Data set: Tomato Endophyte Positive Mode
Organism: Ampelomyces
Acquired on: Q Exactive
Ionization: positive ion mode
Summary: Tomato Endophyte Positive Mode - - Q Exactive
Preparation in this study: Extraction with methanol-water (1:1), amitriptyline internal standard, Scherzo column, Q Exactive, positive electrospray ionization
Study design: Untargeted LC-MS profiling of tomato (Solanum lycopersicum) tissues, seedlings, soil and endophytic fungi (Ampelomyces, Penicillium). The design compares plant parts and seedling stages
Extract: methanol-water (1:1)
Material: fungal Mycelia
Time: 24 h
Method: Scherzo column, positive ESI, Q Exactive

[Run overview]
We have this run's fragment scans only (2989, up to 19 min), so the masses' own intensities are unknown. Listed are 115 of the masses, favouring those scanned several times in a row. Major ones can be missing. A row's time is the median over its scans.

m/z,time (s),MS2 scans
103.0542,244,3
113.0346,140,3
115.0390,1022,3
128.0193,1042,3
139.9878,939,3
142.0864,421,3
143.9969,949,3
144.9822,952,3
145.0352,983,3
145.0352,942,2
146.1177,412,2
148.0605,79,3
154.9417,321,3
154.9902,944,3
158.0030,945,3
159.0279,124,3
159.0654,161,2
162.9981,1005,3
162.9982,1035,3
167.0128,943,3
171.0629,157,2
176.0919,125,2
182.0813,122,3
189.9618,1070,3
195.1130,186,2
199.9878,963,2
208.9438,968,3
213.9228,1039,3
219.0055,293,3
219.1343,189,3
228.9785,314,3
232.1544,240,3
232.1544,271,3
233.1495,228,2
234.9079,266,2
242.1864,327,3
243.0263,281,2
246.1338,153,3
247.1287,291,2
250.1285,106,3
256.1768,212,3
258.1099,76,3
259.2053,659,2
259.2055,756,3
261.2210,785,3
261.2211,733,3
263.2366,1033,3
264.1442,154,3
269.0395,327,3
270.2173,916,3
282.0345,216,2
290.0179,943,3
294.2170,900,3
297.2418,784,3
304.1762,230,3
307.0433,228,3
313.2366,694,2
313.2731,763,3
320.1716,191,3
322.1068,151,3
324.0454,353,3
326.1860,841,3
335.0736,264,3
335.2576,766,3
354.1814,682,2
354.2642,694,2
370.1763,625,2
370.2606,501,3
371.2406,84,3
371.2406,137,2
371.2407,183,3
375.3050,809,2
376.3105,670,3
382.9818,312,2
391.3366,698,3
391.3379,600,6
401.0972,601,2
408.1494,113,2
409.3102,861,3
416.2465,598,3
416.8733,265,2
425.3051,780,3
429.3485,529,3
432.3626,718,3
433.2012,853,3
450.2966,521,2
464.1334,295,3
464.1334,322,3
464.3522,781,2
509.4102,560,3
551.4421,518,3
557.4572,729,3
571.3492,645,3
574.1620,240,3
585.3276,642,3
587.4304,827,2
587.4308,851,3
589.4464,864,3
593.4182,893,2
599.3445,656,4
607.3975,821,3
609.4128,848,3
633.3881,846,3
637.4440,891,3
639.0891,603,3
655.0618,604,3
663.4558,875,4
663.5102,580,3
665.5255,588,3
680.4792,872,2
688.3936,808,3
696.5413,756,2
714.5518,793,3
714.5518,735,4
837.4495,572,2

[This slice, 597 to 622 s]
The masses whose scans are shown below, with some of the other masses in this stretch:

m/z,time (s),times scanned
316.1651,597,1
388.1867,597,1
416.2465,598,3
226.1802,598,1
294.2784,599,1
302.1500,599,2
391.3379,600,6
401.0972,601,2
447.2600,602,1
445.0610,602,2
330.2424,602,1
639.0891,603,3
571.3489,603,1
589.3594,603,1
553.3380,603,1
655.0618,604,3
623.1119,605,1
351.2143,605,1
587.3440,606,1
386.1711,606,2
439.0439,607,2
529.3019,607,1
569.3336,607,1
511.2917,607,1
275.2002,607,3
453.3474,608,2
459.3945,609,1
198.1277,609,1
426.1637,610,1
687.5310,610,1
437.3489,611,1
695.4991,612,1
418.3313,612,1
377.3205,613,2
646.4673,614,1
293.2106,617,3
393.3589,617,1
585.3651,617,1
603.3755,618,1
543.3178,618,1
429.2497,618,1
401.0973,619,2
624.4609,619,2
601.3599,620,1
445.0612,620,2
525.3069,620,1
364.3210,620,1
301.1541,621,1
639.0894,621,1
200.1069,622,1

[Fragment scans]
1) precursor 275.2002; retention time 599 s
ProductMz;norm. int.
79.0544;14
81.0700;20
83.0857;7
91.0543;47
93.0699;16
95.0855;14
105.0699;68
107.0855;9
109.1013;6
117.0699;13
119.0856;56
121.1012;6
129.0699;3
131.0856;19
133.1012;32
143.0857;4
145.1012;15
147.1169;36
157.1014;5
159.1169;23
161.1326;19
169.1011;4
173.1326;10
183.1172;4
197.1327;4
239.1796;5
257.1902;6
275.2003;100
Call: The ion is C18H27O2+. Estimated probability 1.00. Class: Fatty Acyls.
Peaks:
m/z 275.2003 C18H27O2+ (precursor)
m/z 257.1902 C18H25O+ (loss of H2O)
m/z 239.1796 C18H23+ (loss of 2 H2O)
m/z 197.1327 C15H17+
m/z 173.1326 C13H17+
m/z 161.1326 C12H17+
m/z 159.1169 C12H15+
m/z 157.1014 C12H13+
m/z 147.1169 C11H15+
m/z 145.1012 C11H13+
m/z 143.0857 C11H11+
m/z 133.1012 C10H13+
m/z 131.0856 C10H11+
m/z 129.0699 C10H9+
m/z 121.1012 C9H13+
m/z 119.0856 C9H11+
m/z 117.0699 C9H9+
m/z 109.1013 C8H13+
m/z 107.0855 C8H11+
m/z 105.0699 C8H9+
m/z 95.0855 C7H11+
m/z 93.0699 C7H9+
m/z 91.0543 C7H7+
m/z 83.0857 C6H11+
m/z 81.0700 C6H9+
m/z 79.0544 C6H7+

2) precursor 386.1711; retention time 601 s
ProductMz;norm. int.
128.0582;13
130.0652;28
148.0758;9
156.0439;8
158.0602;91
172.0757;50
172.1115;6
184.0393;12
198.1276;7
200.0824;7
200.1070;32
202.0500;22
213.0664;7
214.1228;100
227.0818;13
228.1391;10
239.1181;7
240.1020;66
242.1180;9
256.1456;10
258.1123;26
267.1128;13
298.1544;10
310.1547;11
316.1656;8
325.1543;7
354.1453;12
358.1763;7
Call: Ion C20H24N3O5+, likely [M+H]+ of C20H23N3O5; structure open. Estimated probability 0.85.
Peaks:
m/z 358.1763 C19H24N3O4+ (loss of CO)
m/z 354.1453 C19H20N3O4+ (loss of CH4O)
m/z 325.1543 C19H21N2O3+ (loss of CH3NO2)
m/z 316.1656 C17H22N3O3+ (loss of C3H2O2)
m/z 310.1547 C18H20N3O2+ (loss of C2H4O3)
m/z 298.1544 C17H20N3O2+ (loss of C3H4O3)
m/z 267.1128 C16H15N2O2+
m/z 258.1123 C15H16NO3+
m/z 242.1180 C15H16NO2+
m/z 240.1020 C15H14NO2+
m/z 239.1181 C15H15N2O+
m/z 228.1391 C15H18NO+
m/z 227.0818 C13H11N2O2+
m/z 214.1228 C14H16NO+
m/z 213.0664 C12H9N2O2+
m/z 202.0500 C11H8NO3+
m/z 200.1070 C13H14NO+
m/z 200.0824 C11H10N3O+
m/z 198.1276 C14H16N+
m/z 184.0393 C11H6NO2+
m/z 172.1115 C12H14N+
m/z 172.0757 C11H10NO+
m/z 158.0602 C10H8NO+
m/z 156.0439 C10H6NO+
m/z 148.0758 C9H10NO+
m/z 130.0652 C9H8N+

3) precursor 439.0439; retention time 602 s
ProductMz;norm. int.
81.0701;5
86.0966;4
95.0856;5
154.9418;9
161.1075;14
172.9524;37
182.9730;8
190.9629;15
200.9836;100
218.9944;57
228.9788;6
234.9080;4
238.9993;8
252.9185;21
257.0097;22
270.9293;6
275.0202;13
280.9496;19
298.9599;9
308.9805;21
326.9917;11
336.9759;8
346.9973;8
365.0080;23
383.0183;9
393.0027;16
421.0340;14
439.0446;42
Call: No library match. No confident formula. Mass differences fit H2O to 421.0340, C2H6O to 393.0027. Small ions: 161.1075 C10H13N2+.

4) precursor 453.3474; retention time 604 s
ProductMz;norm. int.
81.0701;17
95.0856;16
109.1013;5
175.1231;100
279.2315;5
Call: Ion formula probably C29H45N2O2+. Estimated probability 0.82.
Peaks:
m/z 279.2315 C18H31O2+
m/z 175.1231 C11H15N2+
m/z 109.1013 C8H13+
m/z 95.0856 C7H11+
m/z 81.0701 C6H9+

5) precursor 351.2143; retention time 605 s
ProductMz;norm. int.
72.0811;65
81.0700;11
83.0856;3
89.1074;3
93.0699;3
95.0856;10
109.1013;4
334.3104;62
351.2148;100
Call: Ion formula probably C18H32NaO5+. The call may need more than this one scan.

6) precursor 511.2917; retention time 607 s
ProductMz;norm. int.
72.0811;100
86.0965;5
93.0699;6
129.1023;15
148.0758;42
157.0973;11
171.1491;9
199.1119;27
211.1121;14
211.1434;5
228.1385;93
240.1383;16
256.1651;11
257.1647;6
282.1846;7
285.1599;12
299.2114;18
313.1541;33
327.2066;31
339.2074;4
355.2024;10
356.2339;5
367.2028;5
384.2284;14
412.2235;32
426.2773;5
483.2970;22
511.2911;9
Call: Ion C28H39N4O5+, likely [M+H]+ of C28H38N4O5; structure open. Estimated probability 0.96. Class: Carboxylic acids and derivatives.
Peaks:
m/z 511.2911 C28H39N4O5+ (precursor)
m/z 483.2970 C27H39N4O4+ (loss of CO)
m/z 412.2235 C23H30N3O4+ (loss of C5H9NO)
m/z 384.2284 C22H30N3O3+
m/z 367.2028 C22H27N2O3+
m/z 356.2339 C21H30N3O2+
m/z 355.2024 C21H27N2O3+
m/z 339.2074 C21H27N2O2+
m/z 327.2066 C20H27N2O2+
m/z 313.1541 C18H21N2O3+
m/z 299.2114 C19H27N2O+
m/z 285.1599 C17H21N2O2+
m/z 282.1846 C19H24NO+
m/z 257.1647 C16H21N2O+
m/z 256.1651 C12H22N3O3+
m/z 240.1383 C16H18NO+
m/z 228.1385 C15H18NO+
m/z 211.1434 C11H19N2O2+
m/z 211.1121 C15H15O+
m/z 199.1119 C14H15O+
m/z 171.1491 C9H19N2O+
m/z 157.0973 C7H13N2O2+
m/z 148.0758 C9H10NO+
m/z 129.1023 C6H13N2O+
m/z 93.0699 C7H9+
m/z 86.0965 C5H12N+
m/z 72.0811 C4H10N+

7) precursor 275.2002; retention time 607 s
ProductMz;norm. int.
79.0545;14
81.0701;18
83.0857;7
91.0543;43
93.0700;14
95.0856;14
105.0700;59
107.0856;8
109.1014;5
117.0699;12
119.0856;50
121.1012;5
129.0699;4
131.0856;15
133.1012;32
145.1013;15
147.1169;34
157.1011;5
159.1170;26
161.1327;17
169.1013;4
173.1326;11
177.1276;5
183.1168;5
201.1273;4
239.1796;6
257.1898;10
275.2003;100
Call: The ion is C18H27O2+. Estimated probability 1.00. Class: Fatty Acyls.
Peaks:
m/z 275.2003 C18H27O2+ (precursor)
m/z 257.1898 C18H25O+ (loss of H2O)
m/z 239.1796 C18H23+ (loss of 2 H2O)
m/z 201.1273 C14H17O+ (loss of C4H10O)
m/z 177.1276 C12H17O+ (loss of C6H10O)
m/z 173.1326 C13H17+
m/z 161.1327 C12H17+
m/z 159.1170 C12H15+
m/z 157.1011 C12H13+
m/z 147.1169 C11H15+
m/z 145.1013 C11H13+
m/z 133.1012 C10H13+
m/z 131.0856 C10H11+
m/z 129.0699 C10H9+
m/z 121.1012 C9H13+
m/z 119.0856 C9H11+
m/z 117.0699 C9H9+
m/z 109.1014 C8H13+
m/z 107.0856 C8H11+
m/z 105.0700 C8H9+
m/z 95.0856 C7H11+
m/z 93.0700 C7H9+
m/z 91.0543 C7H7+
m/z 83.0857 C6H11+
m/z 81.0701 C6H9+
m/z 79.0545 C6H7+

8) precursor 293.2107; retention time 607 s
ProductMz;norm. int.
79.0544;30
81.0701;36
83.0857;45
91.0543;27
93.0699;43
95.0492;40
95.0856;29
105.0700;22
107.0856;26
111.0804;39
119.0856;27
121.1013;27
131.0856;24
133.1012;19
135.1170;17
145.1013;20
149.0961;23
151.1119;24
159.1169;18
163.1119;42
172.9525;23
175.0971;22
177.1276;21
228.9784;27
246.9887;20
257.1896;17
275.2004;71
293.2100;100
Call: The ion is C18H29O3+. Estimated probability 1.00.
Peaks:
m/z 293.2100 C18H29O3+ (precursor)
m/z 275.2004 C18H27O2+ (loss of H2O)
m/z 257.1896 C18H25O+ (loss of 2 H2O)
m/z 177.1276 C12H17O+
m/z 163.1119 C11H15O+
m/z 159.1169 C12H15+
m/z 151.1119 C10H15O+
m/z 149.0961 C10H13O+
m/z 145.1013 C11H13+
m/z 135.1170 C10H15+
m/z 133.1012 C10H13+
m/z 131.0856 C10H11+
m/z 121.1013 C9H13+
m/z 119.0856 C9H11+
m/z 111.0804 C7H11O+
m/z 107.0856 C8H11+
m/z 105.0700 C8H9+
m/z 95.0856 C7H11+
m/z 95.0492 C6H7O+
m/z 93.0699 C7H9+
m/z 91.0543 C7H7+
m/z 83.0857 C6H11+
m/z 81.0701 C6H9+
m/z 79.0544 C6H7+

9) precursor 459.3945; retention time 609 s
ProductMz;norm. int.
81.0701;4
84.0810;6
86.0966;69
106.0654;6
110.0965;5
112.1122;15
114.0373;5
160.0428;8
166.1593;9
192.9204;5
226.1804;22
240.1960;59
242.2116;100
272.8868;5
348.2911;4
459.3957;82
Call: Ion formula probably C29H51N2O2+. Estimated probability 0.67.
Peaks:
m/z 459.3957 C29H51N2O2+ (precursor)
m/z 348.2911 C22H38NO2+
m/z 242.2116 C14H28NO2+
m/z 240.1960 C14H26NO2+
m/z 226.1804 C13H24NO2+
m/z 166.1593 C11H20N+
m/z 112.1122 C7H14N+
m/z 110.0965 C7H12N+
m/z 106.0654 C7H8N+
m/z 86.0966 C5H12N+
m/z 84.0810 C5H10N+
m/z 81.0701 C6H9+
Structure candidates for C29H50N2O2 [M+H]+, most likely first:
39% CC12CC(N3CCCCC3)C(O)CC1CCC1C2CCC2(C)C(O)C(N3CCCCC3)CC12
61% something else

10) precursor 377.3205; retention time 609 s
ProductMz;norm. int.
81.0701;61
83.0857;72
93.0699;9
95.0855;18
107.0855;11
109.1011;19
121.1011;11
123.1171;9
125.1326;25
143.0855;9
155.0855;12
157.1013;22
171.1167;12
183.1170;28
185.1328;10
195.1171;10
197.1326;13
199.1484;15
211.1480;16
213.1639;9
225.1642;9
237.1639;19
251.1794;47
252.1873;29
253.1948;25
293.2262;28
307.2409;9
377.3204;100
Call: The ion is C28H41+. Estimated probability 0.94. Class: Steroids and steroid derivatives.
Peaks:
m/z 377.3204 C28H41+ (precursor)
m/z 307.2409 C23H31+ (loss of C5H10)
m/z 293.2262 C22H29+ (loss of C6H12)
m/z 253.1948 C19H25+
m/z 252.1873 C19H24+•
m/z 251.1794 C19H23+
m/z 237.1639 C18H21+
m/z 225.1642 C17H21+
m/z 213.1639 C16H21+
m/z 211.1480 C16H19+
m/z 199.1484 C15H19+
m/z 197.1326 C15H17+
m/z 195.1171 C15H15+
m/z 185.1328 C14H17+
m/z 183.1170 C14H15+
m/z 171.1167 C13H15+
m/z 157.1013 C12H13+
m/z 155.0855 C12H11+
m/z 143.0855 C11H11+
m/z 125.1326 C9H17+
m/z 123.1171 C9H15+
m/z 121.1011 C9H13+
m/z 109.1011 C8H13+
m/z 107.0855 C8H11+
m/z 95.0855 C7H11+
m/z 93.0699 C7H9+
m/z 83.0857 C6H11+
m/z 81.0701 C6H9+
Structure candidates, most likely first:
10% CC(C)C(C)C=CC(C)C1CCC2C3=CC=C4C=CCCC4(C)C3=CCC21C as [M+H]+
3% 1alpha-hydroxyvitamin D2, C=C1C(=CC=C2CCCC3(C)C2CCC3C(C)C=CC(C)C(C)C)CC(O)CC1O as [M+H-2H2O]+
87% something else

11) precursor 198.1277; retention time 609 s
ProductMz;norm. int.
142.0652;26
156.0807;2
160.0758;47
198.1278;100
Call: The ion is C14H16N+.

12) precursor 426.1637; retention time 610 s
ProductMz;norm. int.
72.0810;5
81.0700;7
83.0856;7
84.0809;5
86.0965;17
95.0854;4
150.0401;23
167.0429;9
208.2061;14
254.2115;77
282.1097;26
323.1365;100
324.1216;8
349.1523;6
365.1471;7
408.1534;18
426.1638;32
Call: Ion C20H25N3NaO6+, likely [M+Na]+ of C20H25N3O6; structure open. Estimated probability 0.93.
Peaks:
m/z 426.1638 C20H25N3NaO6+ (precursor)
m/z 408.1534 C20H23N3NaO5+ (loss of H2O)
m/z 365.1471 C19H22N2NaO4+ (loss of CH3NO2)
m/z 349.1523 C19H22N2NaO3+ (loss of CH3NO3)
m/z 324.1216 C17H19NNaO4+
m/z 323.1365 C17H20N2NaO3+
m/z 167.0429 C5H8N2NaO3+
m/z 150.0401 C4H8NO5+
m/z 95.0854 C7H11+
m/z 86.0965 C5H12N+
m/z 84.0809 C5H10N+
m/z 83.0856 C6H11+
m/z 81.0700 C6H9+
m/z 72.0810 C4H10N+

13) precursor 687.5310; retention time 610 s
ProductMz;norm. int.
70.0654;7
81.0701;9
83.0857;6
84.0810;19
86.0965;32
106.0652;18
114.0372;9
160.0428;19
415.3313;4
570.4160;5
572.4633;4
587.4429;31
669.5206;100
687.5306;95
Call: Ion formula probably C41H71N2O6+. Estimated probability 0.80.
Peaks:
m/z 687.5306 C41H71N2O6+ (precursor)
m/z 669.5206 C41H69N2O5+ (loss of H2O)
m/z 587.4429 C35H59N2O5+
m/z 570.4160 C35H56NO5+
m/z 415.3313 C26H43N2O2+
m/z 106.0652 C7H8N+
m/z 86.0965 C5H12N+
m/z 84.0810 C5H10N+
m/z 83.0857 C6H11+
m/z 81.0701 C6H9+
m/z 70.0654 C4H8N+

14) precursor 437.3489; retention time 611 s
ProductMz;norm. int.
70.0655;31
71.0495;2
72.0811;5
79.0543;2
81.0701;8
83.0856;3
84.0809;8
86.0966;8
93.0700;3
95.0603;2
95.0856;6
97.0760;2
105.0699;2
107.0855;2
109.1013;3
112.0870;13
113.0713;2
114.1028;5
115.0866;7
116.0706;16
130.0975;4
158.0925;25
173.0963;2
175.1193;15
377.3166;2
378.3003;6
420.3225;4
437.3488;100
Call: Ion C24H45N4O3+, likely [M+H]+ of C24H44N4O3; structure open. Estimated probability 0.97. Class: Carboxylic acids and derivatives.
Peaks:
m/z 437.3488 C24H45N4O3+ (precursor)
m/z 420.3225 C24H42N3O3+ (loss of NH3)
m/z 378.3003 C23H40NO3+ (loss of CH5N3)
m/z 377.3166 C23H41N2O2+ (loss of CH4N2O)
m/z 175.1193 C6H15N4O2+
m/z 173.0963 C12H13O+
m/z 158.0925 C6H12N3O2+
m/z 130.0975 C5H12N3O+
m/z 116.0706 C5H10NO2+
m/z 115.0866 C5H11N2O+
m/z 114.1028 C5H12N3+
m/z 113.0713 C5H9N2O+
m/z 112.0870 C5H10N3+
m/z 109.1013 C8H13+
m/z 107.0855 C8H11+
m/z 105.0699 C8H9+
m/z 97.0760 C5H9N2+
m/z 95.0856 C7H11+
m/z 95.0603 C5H7N2+
m/z 93.0700 C7H9+
m/z 86.0966 C5H12N+
m/z 84.0809 C5H10N+
m/z 83.0856 C6H11+
m/z 81.0701 C6H9+
m/z 79.0543 C6H7+
m/z 72.0811 C4H10N+
m/z 71.0495 C4H7O+
m/z 70.0655 C4H8N+

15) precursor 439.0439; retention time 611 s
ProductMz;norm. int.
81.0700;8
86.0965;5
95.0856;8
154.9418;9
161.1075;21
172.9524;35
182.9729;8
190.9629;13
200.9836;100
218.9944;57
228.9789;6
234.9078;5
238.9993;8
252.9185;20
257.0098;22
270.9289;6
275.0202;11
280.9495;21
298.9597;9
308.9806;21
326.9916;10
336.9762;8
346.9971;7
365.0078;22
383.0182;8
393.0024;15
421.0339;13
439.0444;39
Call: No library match. No confident formula. Mass differences fit H2O to 421.0339, C2H6O to 393.0024. Small ions: 161.1075 C10H13N2+, 95.0856 C7H11+, 86.0965 C5H12N+, 81.0700 C6H9+.

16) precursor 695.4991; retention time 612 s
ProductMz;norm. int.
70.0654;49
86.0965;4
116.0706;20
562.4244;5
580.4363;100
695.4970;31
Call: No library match. No confident formula. Small ions: 116.0706 C5H10NO2+, 70.0654 C4H8N+.

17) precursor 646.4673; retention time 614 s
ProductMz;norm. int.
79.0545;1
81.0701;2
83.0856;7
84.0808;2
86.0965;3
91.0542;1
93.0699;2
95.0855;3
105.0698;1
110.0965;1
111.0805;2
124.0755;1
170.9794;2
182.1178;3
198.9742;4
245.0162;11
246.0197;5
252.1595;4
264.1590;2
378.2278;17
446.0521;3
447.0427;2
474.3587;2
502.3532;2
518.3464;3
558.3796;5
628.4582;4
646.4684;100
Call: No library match. No confident formula. Mass differences fit H2O to 628.4582. Small ions: 111.0805 C7H11O+, 110.0965 C7H12N+, 105.0698 C8H9+, 95.0855 C7H11+, 93.0699 C7H9+, 91.0542 C7H7+, 86.0965 C5H12N+, 84.0808 C5H10N+, 83.0856 C6H11+, 81.0701 C6H9+, 79.0545 C6H7+.

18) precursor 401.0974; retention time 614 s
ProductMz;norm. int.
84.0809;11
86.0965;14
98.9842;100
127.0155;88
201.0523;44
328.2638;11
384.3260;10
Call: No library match. No confident formula. Small ions: 86.0965 C5H12N+, 84.0809 C5H10N+.

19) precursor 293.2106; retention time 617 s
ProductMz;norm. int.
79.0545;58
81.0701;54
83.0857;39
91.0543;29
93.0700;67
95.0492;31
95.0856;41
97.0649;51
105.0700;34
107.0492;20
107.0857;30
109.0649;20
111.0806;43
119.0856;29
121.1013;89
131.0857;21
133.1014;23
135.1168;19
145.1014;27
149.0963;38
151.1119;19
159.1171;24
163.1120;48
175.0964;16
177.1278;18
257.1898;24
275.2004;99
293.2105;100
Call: The ion is C18H29O3+. Estimated probability 1.00.
Peaks:
m/z 293.2105 C18H29O3+ (precursor)
m/z 275.2004 C18H27O2+ (loss of H2O)
m/z 257.1898 C18H25O+ (loss of 2 H2O)
m/z 177.1278 C12H17O+
m/z 163.1120 C11H15O+
m/z 159.1171 C12H15+
m/z 151.1119 C10H15O+
m/z 149.0963 C10H13O+
m/z 145.1014 C11H13+
m/z 135.1168 C10H15+
m/z 133.1014 C10H13+
m/z 131.0857 C10H11+
m/z 121.1013 C9H13+
m/z 119.0856 C9H11+
m/z 111.0806 C7H11O+
m/z 109.0649 C7H9O+
m/z 107.0857 C8H11+
m/z 107.0492 C7H7O+
m/z 105.0700 C8H9+
m/z 97.0649 C6H9O+
m/z 95.0856 C7H11+
m/z 95.0492 C6H7O+
m/z 93.0700 C7H9+
m/z 91.0543 C7H7+
m/z 83.0857 C6H11+
m/z 81.0701 C6H9+
m/z 79.0545 C6H7+

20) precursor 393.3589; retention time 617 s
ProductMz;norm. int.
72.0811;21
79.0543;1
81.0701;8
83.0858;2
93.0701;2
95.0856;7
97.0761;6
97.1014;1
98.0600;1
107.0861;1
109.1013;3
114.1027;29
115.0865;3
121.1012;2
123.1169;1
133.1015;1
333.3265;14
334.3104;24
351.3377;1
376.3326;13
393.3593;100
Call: Ion C23H45N4O+, likely [M+H]+ of C23H44N4O; structure open. Estimated probability 0.89.
Peaks:
m/z 393.3593 C23H45N4O+ (precursor)
m/z 376.3326 C23H42N3O+ (loss of NH3)
m/z 351.3377 C22H43N2O+ (loss of CH2N2)
m/z 334.3104 C22H40NO+ (loss of CH5N3)
m/z 333.3265 C22H41N2+ (loss of CH4N2O)
m/z 133.1015 C10H13+
m/z 123.1169 C9H15+
m/z 121.1012 C9H13+
m/z 115.0865 C5H11N2O+
m/z 114.1027 C5H12N3+
m/z 109.1013 C8H13+
m/z 107.0861 C8H11+
m/z 98.0600 C5H8NO+
m/z 97.1014 C7H13+
m/z 97.0761 C5H9N2+
m/z 95.0856 C7H11+
m/z 93.0701 C7H9+
m/z 83.0858 C6H11+
m/z 81.0701 C6H9+
m/z 79.0543 C6H7+
m/z 72.0811 C4H10N+

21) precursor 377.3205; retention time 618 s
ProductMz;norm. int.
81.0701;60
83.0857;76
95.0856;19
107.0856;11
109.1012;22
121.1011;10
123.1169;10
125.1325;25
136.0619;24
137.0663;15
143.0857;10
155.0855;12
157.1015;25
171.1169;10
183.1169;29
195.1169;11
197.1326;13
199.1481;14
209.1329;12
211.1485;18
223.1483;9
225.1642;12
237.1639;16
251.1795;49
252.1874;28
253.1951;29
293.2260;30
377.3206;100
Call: The ion is C28H41+. Estimated probability 0.94. Class: Steroids and steroid derivatives.
Peaks:
m/z 377.3206 C28H41+ (precursor)
m/z 293.2260 C22H29+ (loss of C6H12)
m/z 253.1951 C19H25+
m/z 252.1874 C19H24+•
m/z 251.1795 C19H23+
m/z 237.1639 C18H21+
m/z 225.1642 C17H21+
m/z 223.1483 C17H19+
m/z 211.1485 C16H19+
m/z 209.1329 C16H17+
m/z 199.1481 C15H19+
m/z 197.1326 C15H17+
m/z 195.1169 C15H15+
m/z 183.1169 C14H15+
m/z 171.1169 C13H15+
m/z 157.1015 C12H13+
m/z 155.0855 C12H11+
m/z 143.0857 C11H11+
m/z 125.1325 C9H17+
m/z 123.1169 C9H15+
m/z 121.1011 C9H13+
m/z 109.1012 C8H13+
m/z 107.0856 C8H11+
m/z 95.0856 C7H11+
m/z 83.0857 C6H11+
m/z 81.0701 C6H9+
Structure candidates, most likely first:
10% CC(C)C(C)C=CC(C)C1CCC2C3=CC=C4C=CCCC4(C)C3=CCC21C as [M+H]+
3% 1alpha-hydroxyvitamin D2, C=C1C(=CC=C2CCCC3(C)C2CCC3C(C)C=CC(C)C(C)C)CC(O)CC1O as [M+H-2H2O]+
87% something else

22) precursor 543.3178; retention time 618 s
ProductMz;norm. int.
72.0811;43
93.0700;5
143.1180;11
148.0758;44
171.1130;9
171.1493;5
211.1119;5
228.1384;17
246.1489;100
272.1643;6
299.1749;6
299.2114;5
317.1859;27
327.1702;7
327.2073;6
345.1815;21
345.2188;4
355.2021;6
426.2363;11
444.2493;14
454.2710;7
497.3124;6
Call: Ion C29H43N4O6+, likely [M+H]+ of C29H42N4O6; structure open. Estimated probability 0.95. Class: Carboxylic acids and derivatives.
Peaks:
m/z 497.3124 C28H41N4O4+ (loss of CH2O2)
m/z 454.2710 C26H36N3O4+ (loss of C3H7NO2)
m/z 444.2493 C24H34N3O5+ (loss of C5H9NO)
m/z 355.2021 C21H27N2O3+
m/z 345.2188 C20H29N2O3+
m/z 345.1815 C19H25N2O4+
m/z 327.2073 C20H27N2O2+
m/z 327.1702 C19H23N2O3+
m/z 317.1859 C18H25N2O3+
m/z 299.2114 C19H27N2O+
m/z 299.1749 C18H23N2O2+
m/z 272.1643 C17H22NO2+
m/z 246.1489 C15H20NO2+
m/z 228.1384 C15H18NO+
m/z 211.1119 C15H15O+
m/z 171.1493 C9H19N2O+
m/z 171.1130 C8H15N2O2+
m/z 148.0758 C9H10NO+
m/z 143.1180 C7H15N2O+
m/z 93.0700 C7H9+
m/z 72.0811 C4H10N+

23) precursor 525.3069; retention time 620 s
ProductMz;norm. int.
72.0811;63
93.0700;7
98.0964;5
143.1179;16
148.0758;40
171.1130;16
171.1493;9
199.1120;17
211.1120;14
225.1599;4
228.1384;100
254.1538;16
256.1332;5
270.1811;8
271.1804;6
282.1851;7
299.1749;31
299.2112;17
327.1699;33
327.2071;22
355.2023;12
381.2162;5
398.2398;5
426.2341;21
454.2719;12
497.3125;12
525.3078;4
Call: Appears at about the same time as scan 22, and together they fit one molecule, C29H42N4O6, as [M+H]+ there and [M+H-H2O]+ here. That would make the ion C29H41N4O5+.
Peaks:
m/z 525.3078 C29H41N4O5+ (precursor)
m/z 497.3125 C28H41N4O4+ (loss of CO)
m/z 381.2162 C23H29N2O3+
m/z 355.2023 C21H27N2O3+
m/z 327.2071 C20H27N2O2+
m/z 327.1699 C19H23N2O3+
m/z 299.2112 C19H27N2O+
m/z 299.1749 C18H23N2O2+
m/z 282.1851 C19H24NO+
m/z 271.1804 C17H23N2O+
m/z 270.1811 C13H24N3O3+
m/z 256.1332 C16H18NO2+
m/z 254.1538 C17H20NO+
m/z 228.1384 C15H18NO+
m/z 225.1599 C12H21N2O2+
m/z 211.1120 C15H15O+
m/z 199.1120 C14H15O+
m/z 171.1493 C9H19N2O+
m/z 171.1130 C8H15N2O2+
m/z 148.0758 C9H10NO+
m/z 143.1179 C7H15N2O+
m/z 98.0964 C6H12N+
m/z 93.0700 C7H9+
m/z 72.0811 C4H10N+

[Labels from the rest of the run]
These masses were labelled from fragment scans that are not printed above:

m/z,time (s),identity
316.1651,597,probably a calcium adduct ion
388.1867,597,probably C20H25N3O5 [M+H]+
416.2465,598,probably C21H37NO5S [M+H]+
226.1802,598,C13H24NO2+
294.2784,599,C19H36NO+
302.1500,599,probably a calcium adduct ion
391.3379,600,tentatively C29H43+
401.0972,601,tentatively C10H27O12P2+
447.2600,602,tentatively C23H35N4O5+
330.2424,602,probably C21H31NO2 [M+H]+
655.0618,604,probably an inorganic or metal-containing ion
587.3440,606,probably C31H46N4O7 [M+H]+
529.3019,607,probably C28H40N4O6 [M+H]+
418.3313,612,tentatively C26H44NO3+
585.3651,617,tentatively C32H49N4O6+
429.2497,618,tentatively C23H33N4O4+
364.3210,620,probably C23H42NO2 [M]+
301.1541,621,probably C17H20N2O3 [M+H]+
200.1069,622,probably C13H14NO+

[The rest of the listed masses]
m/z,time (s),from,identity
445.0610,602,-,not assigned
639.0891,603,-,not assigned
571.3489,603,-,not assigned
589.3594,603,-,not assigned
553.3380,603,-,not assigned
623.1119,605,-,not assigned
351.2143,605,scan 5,tentatively C18H32NaO5+
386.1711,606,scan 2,probably C20H23N3O5 [M+H]+
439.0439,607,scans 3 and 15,not assigned
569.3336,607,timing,probably [M+H-H2O]+ of the molecule that gives 587.3440 (C31H46N4O7)
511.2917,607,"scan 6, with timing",probably [M+H-H2O]+ of the molecule that gives 529.3019 (C28H40N4O6)
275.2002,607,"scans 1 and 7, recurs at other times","C18H27O2+ (perhaps background, or a peak's tail)"
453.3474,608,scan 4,tentatively C29H45N2O2+
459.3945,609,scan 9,tentatively C29H51N2O2+
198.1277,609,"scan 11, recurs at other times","probably C14H16N+ (perhaps background, or a peak's tail)"
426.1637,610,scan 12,probably C20H25N3O6 [M+Na]+
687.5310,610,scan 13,tentatively C41H71N2O6+
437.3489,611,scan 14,probably C24H44N4O3 [M+H]+
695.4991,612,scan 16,not assigned
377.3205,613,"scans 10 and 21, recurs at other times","C28H41+ (perhaps background, or a peak's tail)"
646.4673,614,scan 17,not assigned
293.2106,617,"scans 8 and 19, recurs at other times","C18H29O3+ (perhaps background, or a peak's tail)"
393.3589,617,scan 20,probably C23H44N4O [M+H]+
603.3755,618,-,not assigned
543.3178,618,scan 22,probably C29H42N4O6 [M+H]+
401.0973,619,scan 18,not assigned
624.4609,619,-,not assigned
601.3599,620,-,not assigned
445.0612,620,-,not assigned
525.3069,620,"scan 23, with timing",probably [M+H-H2O]+ of the molecule that gives 543.3178 (C29H42N4O6)
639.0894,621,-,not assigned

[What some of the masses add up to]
- At 606 s, 2 masses probably come from one molecule, C31H46N4O7: 587.3440 [M+H]+ and 569.3336 [M+H-H2O]+.
- At 607 s, 2 masses probably come from one molecule, C28H40N4O6: 529.3019 [M+H]+ and 511.2917 [M+H-H2O]+.
- At 618 s, 2 masses probably come from one molecule, C29H42N4O6: 543.3178 [M+H]+ and 525.3069 [M+H-H2O]+.